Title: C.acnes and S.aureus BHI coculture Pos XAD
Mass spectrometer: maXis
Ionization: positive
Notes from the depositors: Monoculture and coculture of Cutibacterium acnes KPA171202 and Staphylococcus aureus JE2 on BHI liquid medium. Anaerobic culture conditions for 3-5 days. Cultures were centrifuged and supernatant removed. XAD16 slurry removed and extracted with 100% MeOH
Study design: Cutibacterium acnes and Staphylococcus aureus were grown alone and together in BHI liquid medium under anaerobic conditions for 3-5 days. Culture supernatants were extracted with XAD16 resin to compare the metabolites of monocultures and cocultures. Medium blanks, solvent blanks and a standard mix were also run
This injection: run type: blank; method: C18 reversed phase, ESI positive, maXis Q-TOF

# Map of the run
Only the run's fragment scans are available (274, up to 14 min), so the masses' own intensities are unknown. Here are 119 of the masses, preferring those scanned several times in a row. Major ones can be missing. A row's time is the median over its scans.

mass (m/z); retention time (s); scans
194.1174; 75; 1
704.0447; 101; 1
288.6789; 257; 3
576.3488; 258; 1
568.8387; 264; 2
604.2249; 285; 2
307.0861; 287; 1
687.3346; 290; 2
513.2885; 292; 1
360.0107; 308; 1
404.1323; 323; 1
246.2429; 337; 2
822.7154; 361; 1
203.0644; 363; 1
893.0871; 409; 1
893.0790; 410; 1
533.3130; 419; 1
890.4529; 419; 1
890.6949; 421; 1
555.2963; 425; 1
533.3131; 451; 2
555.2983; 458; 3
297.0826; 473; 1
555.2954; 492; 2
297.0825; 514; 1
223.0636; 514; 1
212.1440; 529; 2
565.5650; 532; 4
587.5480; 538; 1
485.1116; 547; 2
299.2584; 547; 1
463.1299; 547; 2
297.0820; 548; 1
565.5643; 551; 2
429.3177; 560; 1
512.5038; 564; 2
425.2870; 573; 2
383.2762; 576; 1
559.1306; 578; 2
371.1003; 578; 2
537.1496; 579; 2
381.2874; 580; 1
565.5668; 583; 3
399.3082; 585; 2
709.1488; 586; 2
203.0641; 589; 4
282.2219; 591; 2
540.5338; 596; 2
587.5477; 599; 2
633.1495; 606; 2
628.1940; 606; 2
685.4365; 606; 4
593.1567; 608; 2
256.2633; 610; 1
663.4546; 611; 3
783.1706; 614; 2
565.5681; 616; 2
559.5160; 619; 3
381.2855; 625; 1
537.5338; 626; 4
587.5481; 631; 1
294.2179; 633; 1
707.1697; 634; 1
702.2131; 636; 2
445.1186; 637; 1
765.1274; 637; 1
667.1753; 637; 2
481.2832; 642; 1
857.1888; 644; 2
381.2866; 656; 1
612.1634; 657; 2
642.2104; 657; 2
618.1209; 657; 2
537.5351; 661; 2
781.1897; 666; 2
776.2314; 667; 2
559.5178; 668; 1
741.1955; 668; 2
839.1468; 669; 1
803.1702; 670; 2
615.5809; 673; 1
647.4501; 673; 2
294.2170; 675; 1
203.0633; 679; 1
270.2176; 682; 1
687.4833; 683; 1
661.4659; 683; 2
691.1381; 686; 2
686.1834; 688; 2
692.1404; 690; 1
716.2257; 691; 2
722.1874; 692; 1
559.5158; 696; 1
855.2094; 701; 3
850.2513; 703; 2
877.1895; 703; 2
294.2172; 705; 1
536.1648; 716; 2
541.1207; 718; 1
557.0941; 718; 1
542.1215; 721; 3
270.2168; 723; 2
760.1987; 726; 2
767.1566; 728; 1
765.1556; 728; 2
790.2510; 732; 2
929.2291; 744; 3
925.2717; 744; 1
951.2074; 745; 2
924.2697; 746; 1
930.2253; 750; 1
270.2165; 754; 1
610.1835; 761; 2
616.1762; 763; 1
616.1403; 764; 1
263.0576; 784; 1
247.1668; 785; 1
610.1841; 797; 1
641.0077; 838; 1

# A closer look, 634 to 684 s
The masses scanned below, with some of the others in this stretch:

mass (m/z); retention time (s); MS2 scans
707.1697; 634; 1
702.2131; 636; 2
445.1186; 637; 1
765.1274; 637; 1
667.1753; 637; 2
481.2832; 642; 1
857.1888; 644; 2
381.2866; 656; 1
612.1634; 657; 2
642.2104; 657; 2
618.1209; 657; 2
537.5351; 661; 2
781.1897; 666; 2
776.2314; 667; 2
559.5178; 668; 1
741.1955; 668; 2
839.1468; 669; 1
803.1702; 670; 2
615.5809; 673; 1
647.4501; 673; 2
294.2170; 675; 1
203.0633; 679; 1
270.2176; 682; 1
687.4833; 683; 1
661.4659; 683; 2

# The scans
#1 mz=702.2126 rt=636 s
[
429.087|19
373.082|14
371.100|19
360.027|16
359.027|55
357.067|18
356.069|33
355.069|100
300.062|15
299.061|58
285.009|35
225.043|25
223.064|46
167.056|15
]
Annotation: Reads as siloxane background ion.

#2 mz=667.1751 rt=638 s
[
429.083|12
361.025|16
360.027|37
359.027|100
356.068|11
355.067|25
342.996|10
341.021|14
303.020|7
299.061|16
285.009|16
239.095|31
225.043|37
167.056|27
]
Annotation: Reads as siloxane background ion.

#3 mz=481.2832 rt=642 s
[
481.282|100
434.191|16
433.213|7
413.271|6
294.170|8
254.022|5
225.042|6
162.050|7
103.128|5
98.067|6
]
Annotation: Tentative composition C28H43NaO3P+. Another ion of the same compound would help confirm this.

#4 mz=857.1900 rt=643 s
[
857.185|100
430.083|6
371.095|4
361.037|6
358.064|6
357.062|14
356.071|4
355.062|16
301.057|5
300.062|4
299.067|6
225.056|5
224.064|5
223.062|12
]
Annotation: Reads as siloxane background ion.

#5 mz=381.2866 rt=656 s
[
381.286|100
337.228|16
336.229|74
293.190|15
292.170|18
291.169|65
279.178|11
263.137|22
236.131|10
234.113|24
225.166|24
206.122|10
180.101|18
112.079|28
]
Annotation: Tentative composition C20H37N4O3+. This scan alone may not settle the call. Some main peaks are unassigned, so the spectrum may be mixed.

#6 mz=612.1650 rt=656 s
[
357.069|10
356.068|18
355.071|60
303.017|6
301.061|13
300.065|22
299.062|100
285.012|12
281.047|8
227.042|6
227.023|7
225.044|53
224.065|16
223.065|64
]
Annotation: Reads as siloxane background ion.

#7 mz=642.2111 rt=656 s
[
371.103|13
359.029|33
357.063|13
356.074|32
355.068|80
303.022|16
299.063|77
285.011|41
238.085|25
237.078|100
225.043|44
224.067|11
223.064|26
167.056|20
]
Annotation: Reads as siloxane background ion.

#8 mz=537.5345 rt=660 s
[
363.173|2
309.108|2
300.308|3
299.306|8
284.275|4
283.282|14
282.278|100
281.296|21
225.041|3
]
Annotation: Tentatively N-[2-(hexadecanoylamino)ethyl]hexadecanamide, CCCCCCCCCCCCCCCC(=O)NCCNC(=O)CCCCCCCCCCCCCCC or a related isomer (C34H68N2O2, [M+H]+). Class: Fatty Acyls. This scan alone may not settle the call.
Assigned peaks: 281.296 = C18H37N2+; 282.278 = C18H36NO+; 299.306 = C18H39N2O+

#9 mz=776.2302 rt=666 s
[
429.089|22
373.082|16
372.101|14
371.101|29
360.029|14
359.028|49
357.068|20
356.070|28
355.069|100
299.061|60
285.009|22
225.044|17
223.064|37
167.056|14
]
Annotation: Reads as siloxane background ion.

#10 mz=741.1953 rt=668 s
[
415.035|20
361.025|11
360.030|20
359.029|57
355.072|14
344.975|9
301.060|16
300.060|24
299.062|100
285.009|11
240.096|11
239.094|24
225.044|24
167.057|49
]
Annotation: Reads as siloxane background ion.

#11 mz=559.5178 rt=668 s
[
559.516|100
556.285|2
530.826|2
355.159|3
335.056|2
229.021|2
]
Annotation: The ion is C34H68N2NaO2+. Another ion of the same compound would help confirm this.

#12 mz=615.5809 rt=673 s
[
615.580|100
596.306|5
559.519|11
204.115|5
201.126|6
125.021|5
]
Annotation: Tentative composition C38H76N2NaO2+. Another ion of the same compound would help confirm this.

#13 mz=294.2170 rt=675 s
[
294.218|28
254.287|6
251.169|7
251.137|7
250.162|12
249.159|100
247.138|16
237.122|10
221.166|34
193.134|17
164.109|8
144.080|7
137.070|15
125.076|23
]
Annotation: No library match. No confident formula. Losses from the precursor: C2H7N to 249.159. By mass alone: 144.080 C10H10N+.

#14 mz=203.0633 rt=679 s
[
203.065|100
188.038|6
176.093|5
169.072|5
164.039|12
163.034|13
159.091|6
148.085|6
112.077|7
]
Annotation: Tentative composition C11H11N2S+. This scan alone may not settle the call.

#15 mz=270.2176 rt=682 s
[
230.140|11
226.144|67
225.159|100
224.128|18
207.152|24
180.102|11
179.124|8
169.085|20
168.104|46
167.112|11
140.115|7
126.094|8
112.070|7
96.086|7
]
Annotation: Tentative composition C14H28N3O2+. This scan alone may not settle the call. Some main peaks are unassigned, so the spectrum may be mixed.

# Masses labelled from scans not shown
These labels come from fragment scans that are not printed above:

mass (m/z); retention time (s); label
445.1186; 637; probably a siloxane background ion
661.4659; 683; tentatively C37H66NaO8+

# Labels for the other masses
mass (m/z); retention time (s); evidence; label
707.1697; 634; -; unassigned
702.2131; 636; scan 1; probably a siloxane background ion
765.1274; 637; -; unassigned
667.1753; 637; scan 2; probably a siloxane background ion
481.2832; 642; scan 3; tentatively C28H43NaO3P+
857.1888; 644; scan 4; probably a siloxane background ion
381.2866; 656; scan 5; tentatively C20H37N4O3+ (the spectrum may be mixed)
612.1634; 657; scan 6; probably a siloxane background ion
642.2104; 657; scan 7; probably a siloxane background ion
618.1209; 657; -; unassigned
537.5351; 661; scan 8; tentatively N-[2-(hexadecanoylamino)ethyl]hexadecanamide or an isomer, C34H68N2O2 [M+H]+, usually a lab contaminant
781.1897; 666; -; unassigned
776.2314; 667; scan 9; probably a siloxane background ion
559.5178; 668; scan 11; probably C34H68N2NaO2+
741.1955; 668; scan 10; probably a siloxane background ion
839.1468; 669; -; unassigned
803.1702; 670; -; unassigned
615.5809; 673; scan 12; tentatively C38H76N2NaO2+
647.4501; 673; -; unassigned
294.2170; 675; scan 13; unassigned
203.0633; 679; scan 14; tentatively C11H11N2S+
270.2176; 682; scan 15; tentatively C14H28N3O2+ (the spectrum may be mixed)
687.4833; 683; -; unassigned